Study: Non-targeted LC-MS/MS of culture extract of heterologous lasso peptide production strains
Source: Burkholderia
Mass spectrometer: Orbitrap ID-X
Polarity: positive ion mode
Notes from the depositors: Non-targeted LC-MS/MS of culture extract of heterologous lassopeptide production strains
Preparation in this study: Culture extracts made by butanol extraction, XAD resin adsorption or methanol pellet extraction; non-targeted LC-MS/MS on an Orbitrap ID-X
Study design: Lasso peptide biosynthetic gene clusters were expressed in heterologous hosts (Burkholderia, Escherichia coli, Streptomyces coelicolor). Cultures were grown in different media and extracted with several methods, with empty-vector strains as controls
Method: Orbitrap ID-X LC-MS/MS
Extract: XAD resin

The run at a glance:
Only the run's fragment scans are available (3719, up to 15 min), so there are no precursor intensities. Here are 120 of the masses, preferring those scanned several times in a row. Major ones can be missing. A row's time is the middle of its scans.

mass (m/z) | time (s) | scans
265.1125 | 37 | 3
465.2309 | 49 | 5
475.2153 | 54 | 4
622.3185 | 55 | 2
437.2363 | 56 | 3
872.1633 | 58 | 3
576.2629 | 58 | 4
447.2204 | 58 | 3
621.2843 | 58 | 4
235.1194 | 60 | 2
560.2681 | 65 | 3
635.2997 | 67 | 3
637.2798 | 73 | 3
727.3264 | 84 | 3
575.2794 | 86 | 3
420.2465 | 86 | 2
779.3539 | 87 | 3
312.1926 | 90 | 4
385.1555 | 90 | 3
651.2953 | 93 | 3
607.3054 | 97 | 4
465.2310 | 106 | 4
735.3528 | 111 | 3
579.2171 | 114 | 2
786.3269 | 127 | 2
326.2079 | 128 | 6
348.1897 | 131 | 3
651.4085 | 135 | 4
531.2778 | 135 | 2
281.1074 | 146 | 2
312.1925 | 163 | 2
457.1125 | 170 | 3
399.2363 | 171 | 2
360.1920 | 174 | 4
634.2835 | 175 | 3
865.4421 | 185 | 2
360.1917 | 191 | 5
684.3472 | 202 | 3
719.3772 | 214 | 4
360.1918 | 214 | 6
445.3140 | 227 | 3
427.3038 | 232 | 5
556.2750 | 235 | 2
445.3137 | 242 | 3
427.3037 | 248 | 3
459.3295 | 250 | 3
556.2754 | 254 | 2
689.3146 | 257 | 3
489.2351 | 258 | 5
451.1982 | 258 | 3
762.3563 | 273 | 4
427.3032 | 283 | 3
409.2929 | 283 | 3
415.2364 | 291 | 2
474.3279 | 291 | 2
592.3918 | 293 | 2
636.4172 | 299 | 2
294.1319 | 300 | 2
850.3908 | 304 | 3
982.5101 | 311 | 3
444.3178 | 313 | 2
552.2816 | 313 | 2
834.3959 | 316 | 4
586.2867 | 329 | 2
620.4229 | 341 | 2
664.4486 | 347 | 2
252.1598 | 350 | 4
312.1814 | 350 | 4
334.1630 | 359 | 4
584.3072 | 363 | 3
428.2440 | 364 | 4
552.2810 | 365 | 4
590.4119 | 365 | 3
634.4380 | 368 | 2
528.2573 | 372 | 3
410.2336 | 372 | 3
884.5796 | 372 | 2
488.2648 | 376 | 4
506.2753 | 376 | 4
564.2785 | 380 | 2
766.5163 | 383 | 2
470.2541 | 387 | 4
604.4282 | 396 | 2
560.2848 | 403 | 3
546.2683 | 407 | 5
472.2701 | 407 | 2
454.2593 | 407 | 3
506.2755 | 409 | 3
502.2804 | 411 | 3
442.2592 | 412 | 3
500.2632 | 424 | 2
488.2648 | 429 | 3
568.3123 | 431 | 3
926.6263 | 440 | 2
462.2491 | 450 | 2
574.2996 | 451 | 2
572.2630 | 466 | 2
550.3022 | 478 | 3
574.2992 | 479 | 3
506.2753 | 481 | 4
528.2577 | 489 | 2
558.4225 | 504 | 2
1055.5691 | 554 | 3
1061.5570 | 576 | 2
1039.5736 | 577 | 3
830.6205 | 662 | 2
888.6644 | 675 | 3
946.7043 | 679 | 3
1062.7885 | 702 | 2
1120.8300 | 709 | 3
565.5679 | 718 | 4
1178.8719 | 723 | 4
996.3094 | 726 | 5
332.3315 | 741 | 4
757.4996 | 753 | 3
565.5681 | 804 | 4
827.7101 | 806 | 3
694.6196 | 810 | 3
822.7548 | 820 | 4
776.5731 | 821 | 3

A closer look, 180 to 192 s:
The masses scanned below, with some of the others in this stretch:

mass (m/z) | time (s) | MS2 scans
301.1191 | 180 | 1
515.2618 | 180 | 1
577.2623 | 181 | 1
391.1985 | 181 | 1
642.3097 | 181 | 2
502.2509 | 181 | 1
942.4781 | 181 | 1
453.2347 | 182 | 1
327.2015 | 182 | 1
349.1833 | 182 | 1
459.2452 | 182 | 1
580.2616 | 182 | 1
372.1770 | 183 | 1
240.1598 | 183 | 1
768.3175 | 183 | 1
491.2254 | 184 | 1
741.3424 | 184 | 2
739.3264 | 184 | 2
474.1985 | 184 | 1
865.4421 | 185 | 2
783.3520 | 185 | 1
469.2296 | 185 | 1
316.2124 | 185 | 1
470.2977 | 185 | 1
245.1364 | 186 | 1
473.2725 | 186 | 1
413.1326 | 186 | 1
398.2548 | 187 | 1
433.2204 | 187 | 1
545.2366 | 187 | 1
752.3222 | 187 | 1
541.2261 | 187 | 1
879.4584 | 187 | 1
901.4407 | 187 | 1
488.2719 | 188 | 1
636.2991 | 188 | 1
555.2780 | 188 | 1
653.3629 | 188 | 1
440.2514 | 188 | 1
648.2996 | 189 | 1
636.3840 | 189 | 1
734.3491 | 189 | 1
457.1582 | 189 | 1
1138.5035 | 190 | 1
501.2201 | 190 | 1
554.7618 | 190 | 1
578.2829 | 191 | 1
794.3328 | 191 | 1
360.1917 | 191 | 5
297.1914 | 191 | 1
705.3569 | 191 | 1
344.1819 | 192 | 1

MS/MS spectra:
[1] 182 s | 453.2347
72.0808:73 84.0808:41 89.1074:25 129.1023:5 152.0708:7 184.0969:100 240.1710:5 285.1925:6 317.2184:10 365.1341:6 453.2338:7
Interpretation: Small ions: 152.0708 C8H10NO2+, 89.1074 C4H13N2+, 84.0808 C5H10N+, 72.0808 C4H10N+. Tentative formulas, best first: C21H33N4O7+ 0.42.

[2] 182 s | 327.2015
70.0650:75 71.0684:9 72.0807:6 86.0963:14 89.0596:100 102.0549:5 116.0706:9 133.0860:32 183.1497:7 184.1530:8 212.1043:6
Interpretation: Small ions: 116.0706 C5H10NO2+, 89.0596 C4H9O2+, 86.0963 C5H12N+, 72.0807 C4H10N+, 70.0650 C4H8N+.

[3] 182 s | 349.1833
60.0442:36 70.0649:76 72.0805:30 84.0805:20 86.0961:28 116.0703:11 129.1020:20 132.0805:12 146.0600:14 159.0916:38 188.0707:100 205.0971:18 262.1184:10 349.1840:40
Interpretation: Small ions: 86.0961 C5H12N+, 84.0805 C5H10N+, 72.0805 C4H10N+, 70.0649 C4H8N+, 60.0442 C2H6NO+.

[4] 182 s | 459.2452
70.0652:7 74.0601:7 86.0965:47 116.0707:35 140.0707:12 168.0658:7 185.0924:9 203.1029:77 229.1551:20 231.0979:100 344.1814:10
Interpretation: Likely formula C20H34N4O8 ([M+H]+, ion C20H35N4O8+).
Chance of each structure for C20H34N4O8 [M+H]+: CCC(C)C(NC(=O)C(CCC(=O)O)NC(=O)C(N)C(C)O)C(=O)N1CCCC1C(=O)O (in silico), p=0.06; CC(C)CC(NC(=O)C(CCC(=O)O)NC(=O)C(N)C(C)O)C(=O)N1CCCC1C(=O)O (in silico), p=0.06; other, p=0.88

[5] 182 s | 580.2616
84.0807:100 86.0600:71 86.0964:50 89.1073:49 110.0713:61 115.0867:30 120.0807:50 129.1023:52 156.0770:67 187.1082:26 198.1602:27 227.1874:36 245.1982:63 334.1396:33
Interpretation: Small ions: 156.0770 C6H10N3O2+, 129.1023 C6H13N2O+, 110.0713 C5H8N3+, 86.0600 C4H8NO+, 84.0807 C5H10N+.

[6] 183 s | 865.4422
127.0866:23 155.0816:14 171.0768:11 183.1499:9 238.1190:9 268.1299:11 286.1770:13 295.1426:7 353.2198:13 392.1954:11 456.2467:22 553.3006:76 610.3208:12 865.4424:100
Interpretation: Ion formula probably C38H61N10O13+.

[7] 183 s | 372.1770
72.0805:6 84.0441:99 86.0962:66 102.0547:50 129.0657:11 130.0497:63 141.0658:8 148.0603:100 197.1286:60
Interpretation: Likely formula C16H25N3O7 ([M+H]+, ion C16H26N3O7+). Likely class: Polypeptides.
Chance of each structure: CC(C)CC(NC(=O)C1CCC(=O)N1)C(=O)NC(CCC(=O)O)C(=O)O as [M+H]+ (in silico), p=0.15; Glu-Leu-Glu, CC(C)CC(NC(=O)C(N)CCC(=O)O)C(=O)NC(CCC(=O)O)C(=O)O as [M+H-H2O]+, p=0.10; other, p=0.75

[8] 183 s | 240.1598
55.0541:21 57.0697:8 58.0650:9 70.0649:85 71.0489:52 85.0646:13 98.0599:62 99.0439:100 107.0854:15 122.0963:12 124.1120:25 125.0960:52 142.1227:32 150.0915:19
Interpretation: Assigned ions: 99.0439 C5H7O2+, 98.0599 C5H8NO+, 70.0649 C4H8N+. Ion formula C13H22NO3+; adduct and structure open.

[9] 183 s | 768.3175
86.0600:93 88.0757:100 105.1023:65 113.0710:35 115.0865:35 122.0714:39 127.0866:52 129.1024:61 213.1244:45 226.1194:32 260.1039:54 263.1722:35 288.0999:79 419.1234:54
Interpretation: Small ions: 129.1024 C6H13N2O+, 127.0866 C6H11N2O+, 105.1023 C4H13N2O+, 88.0757 C4H10NO+, 86.0600 C4H8NO+.

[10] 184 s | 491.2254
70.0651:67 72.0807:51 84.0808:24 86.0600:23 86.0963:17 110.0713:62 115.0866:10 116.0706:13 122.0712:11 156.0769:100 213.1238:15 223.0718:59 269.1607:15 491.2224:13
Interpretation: Small ions: 156.0769 C6H10N3O2+, 110.0713 C5H8N3+, 84.0808 C5H10N+, 72.0807 C4H10N+, 70.0651 C4H8N+. Tentative formulas, best first: C22H31N6O7+ 0.11.

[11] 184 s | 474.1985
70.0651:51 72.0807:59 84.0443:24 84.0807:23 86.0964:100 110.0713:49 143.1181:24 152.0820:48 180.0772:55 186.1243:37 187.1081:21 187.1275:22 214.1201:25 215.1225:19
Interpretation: Small ions: 152.0820 C7H10N3O+, 110.0713 C5H8N3+, 86.0964 C5H12N+, 72.0807 C4H10N+, 70.0651 C4H8N+.

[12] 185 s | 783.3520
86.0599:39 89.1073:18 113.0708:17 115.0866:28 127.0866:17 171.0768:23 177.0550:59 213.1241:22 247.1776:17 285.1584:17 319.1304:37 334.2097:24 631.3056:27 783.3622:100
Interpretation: Small ions: 171.0768 C7H11N2O3+, 127.0866 C6H11N2O+, 115.0866 C5H11N2O+, 89.1073 C4H13N2+, 86.0599 C4H8NO+.

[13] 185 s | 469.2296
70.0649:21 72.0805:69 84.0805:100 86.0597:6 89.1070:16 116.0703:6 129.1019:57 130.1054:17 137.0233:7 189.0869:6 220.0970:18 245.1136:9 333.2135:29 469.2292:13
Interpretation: Ion formula probably C21H33N4O8+. Another ion of the same compound would help confirm this.

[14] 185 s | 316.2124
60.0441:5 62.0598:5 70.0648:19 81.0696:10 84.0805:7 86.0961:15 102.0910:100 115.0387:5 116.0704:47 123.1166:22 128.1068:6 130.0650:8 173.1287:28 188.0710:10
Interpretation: Ion formula probably C16H30NO5+. A better scan would help confirm this.

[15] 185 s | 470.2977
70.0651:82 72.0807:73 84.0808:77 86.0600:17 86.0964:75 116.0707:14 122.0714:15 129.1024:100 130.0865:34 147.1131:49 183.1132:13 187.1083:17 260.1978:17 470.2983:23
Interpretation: Peaks explained: 129.1024 C6H13N2O+, 70.0651 C4H8N+. Ion formula probably C22H40N5O6+.

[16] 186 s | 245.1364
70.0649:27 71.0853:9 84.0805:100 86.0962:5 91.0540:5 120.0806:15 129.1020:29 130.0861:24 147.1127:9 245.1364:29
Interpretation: Small ions: 120.0806 C8H10N+, 91.0540 C7H7+, 84.0805 C5H10N+, 71.0853 C5H11+, 70.0649 C4H8N+.

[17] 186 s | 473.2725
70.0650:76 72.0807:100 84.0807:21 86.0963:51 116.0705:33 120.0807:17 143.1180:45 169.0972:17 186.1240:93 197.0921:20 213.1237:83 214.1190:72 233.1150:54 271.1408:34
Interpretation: Likely formula C20H36N6O7 ([M+H]+, ion C20H37N6O7+).

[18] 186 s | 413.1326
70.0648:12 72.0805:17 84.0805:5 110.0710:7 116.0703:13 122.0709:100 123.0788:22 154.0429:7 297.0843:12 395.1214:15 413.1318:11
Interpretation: Mass differences fit H2O to 395.1214. Small ions: 122.0709 C6H8N3+, 116.0703 C5H10NO2+, 110.0710 C5H8N3+, 72.0805 C4H10N+, 70.0648 C4H8N+. Tentative formulas, best first: C17H25N4O4S2+ 0.09.

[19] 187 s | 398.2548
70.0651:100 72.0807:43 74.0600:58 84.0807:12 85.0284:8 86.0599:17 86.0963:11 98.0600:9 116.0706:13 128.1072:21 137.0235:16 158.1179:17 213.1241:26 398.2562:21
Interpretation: Tentative formulas, best first: C21H36NO6+ 0.80. Under C21H36NO6+: fragment formulas: 158.1179 C8H16NO2+, 137.0235 C7H5O3+, 85.0284 C4H5O2+.

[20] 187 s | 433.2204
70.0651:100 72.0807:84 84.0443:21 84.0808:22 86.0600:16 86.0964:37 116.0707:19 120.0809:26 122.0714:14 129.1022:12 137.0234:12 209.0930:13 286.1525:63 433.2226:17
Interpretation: Likely formula C20H28N6O5 ([M+H]+, ion C20H29N6O5+).
Chance of each structure: N=C(N)NCCCC(NC(=O)C1CCC(=O)N1)C(=O)NC(Cc1ccccc1)C(=O)O as [M+H]+ (in silico), p=0.16; Glu-Arg-Phe, NC(N)=NCCCC(NC(=O)C(N)CCC(=O)O)C(=O)NC(Cc1ccccc1)C(=O)O as [M+H-H2O]+, p=0.05; other, p=0.79

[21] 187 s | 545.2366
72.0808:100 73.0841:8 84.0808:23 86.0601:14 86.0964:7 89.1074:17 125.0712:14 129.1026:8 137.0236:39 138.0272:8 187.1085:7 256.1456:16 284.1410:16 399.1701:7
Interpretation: Small ions: 125.0712 C6H9N2O+, 89.1074 C4H13N2+, 86.0601 C4H8NO+, 84.0808 C5H10N+, 72.0808 C4H10N+.

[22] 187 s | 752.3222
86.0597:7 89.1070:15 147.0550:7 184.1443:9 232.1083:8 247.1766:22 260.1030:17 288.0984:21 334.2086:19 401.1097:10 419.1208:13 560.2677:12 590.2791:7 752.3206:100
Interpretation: Small ions: 89.1070 C4H13N2+, 86.0597 C4H8NO+.

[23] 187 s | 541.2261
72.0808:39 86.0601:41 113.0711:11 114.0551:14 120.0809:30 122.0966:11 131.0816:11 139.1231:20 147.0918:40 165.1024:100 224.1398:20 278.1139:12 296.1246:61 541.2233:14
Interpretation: Small ions: 165.1024 C9H13N2O+, 147.0918 C9H11N2+, 120.0809 C8H10N+, 86.0601 C4H8NO+, 72.0808 C4H10N+. Tentative formulas, best first: C22H33N6O10+ 0.44.

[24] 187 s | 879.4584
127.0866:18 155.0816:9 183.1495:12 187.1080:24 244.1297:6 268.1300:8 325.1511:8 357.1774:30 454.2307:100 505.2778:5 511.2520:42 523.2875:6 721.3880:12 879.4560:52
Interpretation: Ion formula probably C39H63N10O13+.

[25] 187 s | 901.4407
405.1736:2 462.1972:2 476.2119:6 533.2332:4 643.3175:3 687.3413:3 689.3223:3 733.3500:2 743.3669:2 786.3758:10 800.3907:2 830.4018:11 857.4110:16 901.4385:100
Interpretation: No confident match or formula.

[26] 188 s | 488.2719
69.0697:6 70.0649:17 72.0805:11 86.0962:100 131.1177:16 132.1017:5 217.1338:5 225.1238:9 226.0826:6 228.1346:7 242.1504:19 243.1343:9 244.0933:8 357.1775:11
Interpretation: Small ions: 131.1177 C6H15N2O+, 86.0962 C5H12N+, 72.0805 C4H10N+, 70.0649 C4H8N+, 69.0697 C5H9+. Tentative formulas, best first: C21H38N5O8+ 0.16.

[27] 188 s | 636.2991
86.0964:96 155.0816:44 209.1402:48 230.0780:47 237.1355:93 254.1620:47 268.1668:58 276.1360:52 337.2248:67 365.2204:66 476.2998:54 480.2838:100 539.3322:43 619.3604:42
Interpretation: Small ions: 155.0816 C7H11N2O2+, 86.0964 C5H12N+.

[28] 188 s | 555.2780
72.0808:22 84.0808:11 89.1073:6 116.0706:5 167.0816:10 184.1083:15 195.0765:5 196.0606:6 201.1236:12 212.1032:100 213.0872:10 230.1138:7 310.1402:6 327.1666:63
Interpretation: Likely formula C24H38N6O9 ([M+H]+, ion C24H39N6O9+). Likely class: Polypeptides.
Chance of each structure for C24H38N6O9 [M+H]+: CCC(C)C(NC(=O)C(N)CC(=O)O)C(=O)N1CCCC1C(=O)NC(CC(N)=O)C(=O)N1CCCC1C(=O)O (in silico), p=0.07; CC(C)CC(NC(=O)C(N)CC(=O)O)C(=O)N1CCCC1C(=O)NC(CC(N)=O)C(=O)N1CCCC1C(=O)O (in silico), p=0.03; other, p=0.90

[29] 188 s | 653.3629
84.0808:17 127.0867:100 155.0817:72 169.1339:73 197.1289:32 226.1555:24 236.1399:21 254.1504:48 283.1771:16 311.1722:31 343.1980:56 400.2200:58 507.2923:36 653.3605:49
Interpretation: Likely formula C29H48N8O9 ([M+H]+, ion C29H49N8O9+). Likely class: Polypeptides.
Chance of each structure for C29H48N8O9 [M+H]+: CC(NC(=O)CNC(=O)C(NC(=O)C1CCCN1C(=O)CNC(=O)C(NC(=O)C1CCCN1C(=O)CN)C(C)C)C(C)C)C(=O)O (in silico), p=0.12; other, p=0.88

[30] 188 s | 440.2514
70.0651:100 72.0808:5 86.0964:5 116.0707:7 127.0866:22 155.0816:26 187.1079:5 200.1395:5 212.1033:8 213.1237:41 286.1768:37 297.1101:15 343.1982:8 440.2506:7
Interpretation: Ion formula probably C20H34N5O6+. The call may need more than this one scan.
Chance of each structure for C20H33N5O6 [M+H]+: CCC(C)C(NC(=O)C1CCCN1)C(=O)N1CCCC1C(=O)NC(CC(N)=O)C(=O)O (in silico), p=0.10; other, p=0.90

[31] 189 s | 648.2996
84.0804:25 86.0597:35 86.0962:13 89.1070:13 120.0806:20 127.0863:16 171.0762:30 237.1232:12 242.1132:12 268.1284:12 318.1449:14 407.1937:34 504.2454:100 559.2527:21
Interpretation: Small ions: 171.0762 C7H11N2O3+, 120.0806 C8H10N+, 89.1070 C4H13N2+, 86.0597 C4H8NO+, 84.0804 C5H10N+.

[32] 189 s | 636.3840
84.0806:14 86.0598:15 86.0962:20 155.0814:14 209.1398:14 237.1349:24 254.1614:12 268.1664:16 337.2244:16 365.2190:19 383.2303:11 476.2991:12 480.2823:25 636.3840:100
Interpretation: Fragments: 480.2823 C23H38N5O6+, 365.2190 C18H29N4O4+, 237.1349 C11H17N4O2+, 86.0962 C5H12N+. Likely formula C29H49N9O7 ([M+H]+, ion C29H50N9O7+).

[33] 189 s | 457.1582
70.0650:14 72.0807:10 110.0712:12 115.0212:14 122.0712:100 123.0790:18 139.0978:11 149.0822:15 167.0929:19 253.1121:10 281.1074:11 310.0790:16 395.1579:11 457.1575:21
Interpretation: Small ions: 167.0929 C7H11N4O+, 149.0822 C7H9N4+, 122.0712 C6H8N3+, 110.0712 C5H8N3+, 70.0650 C4H8N+. Tentative formulas, best first: C19H29N4O5S2+ 0.21; C19H21N8O6+ 0.09.

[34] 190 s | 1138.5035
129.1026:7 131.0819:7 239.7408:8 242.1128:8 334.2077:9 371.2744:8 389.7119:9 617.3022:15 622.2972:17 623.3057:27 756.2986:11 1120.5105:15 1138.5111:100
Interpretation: Small ions: 131.0819 C5H11N2O2+, 129.1026 C6H13N2O+.

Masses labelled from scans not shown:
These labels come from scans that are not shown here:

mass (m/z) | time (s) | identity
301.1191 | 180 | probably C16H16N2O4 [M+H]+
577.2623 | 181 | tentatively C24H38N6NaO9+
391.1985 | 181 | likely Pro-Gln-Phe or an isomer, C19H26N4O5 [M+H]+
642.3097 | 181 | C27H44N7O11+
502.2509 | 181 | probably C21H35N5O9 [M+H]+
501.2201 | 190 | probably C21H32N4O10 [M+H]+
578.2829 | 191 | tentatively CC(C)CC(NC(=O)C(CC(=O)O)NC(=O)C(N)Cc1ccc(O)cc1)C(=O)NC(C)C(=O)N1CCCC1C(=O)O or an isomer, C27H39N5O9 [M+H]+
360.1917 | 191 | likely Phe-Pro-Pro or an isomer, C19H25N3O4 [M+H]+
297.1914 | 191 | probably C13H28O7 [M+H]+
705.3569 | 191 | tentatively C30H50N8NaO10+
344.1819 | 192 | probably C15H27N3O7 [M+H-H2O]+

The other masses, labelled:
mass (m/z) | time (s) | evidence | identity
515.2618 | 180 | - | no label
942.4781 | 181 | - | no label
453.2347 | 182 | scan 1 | no label
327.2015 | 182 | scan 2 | no label
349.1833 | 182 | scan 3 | no label
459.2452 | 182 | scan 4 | probably C20H34N4O8 [M+H]+
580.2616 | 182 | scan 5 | no label
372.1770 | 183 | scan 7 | probably C16H25N3O7 [M+H]+
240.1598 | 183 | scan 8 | C13H22NO3+
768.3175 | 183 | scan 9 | no label
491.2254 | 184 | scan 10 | no label
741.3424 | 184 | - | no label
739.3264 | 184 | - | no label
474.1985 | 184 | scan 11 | no label
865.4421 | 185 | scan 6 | tentatively C38H61N10O13+
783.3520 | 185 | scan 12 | no label
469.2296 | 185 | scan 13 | tentatively C21H33N4O8+
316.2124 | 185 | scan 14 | tentatively C16H30NO5+
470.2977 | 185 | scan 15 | tentatively C22H40N5O6+
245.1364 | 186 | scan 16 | no label
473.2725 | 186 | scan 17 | probably C20H36N6O7 [M+H]+
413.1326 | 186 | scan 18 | no label
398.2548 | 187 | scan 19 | no label
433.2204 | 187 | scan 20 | probably C20H28N6O5 [M+H]+
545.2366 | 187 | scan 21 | no label
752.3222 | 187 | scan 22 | no label
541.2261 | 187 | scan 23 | no label
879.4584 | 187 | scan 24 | tentatively C39H63N10O13+
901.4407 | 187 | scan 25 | no label
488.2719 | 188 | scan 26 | no label
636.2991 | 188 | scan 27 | no label
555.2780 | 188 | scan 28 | probably C24H38N6O9 [M+H]+
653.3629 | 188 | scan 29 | probably C29H48N8O9 [M+H]+
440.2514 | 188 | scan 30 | tentatively C20H34N5O6+
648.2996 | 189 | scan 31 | no label
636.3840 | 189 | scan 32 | probably C29H49N9O7 [M+H]+
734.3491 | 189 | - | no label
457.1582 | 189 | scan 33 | no label
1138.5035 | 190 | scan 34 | no label
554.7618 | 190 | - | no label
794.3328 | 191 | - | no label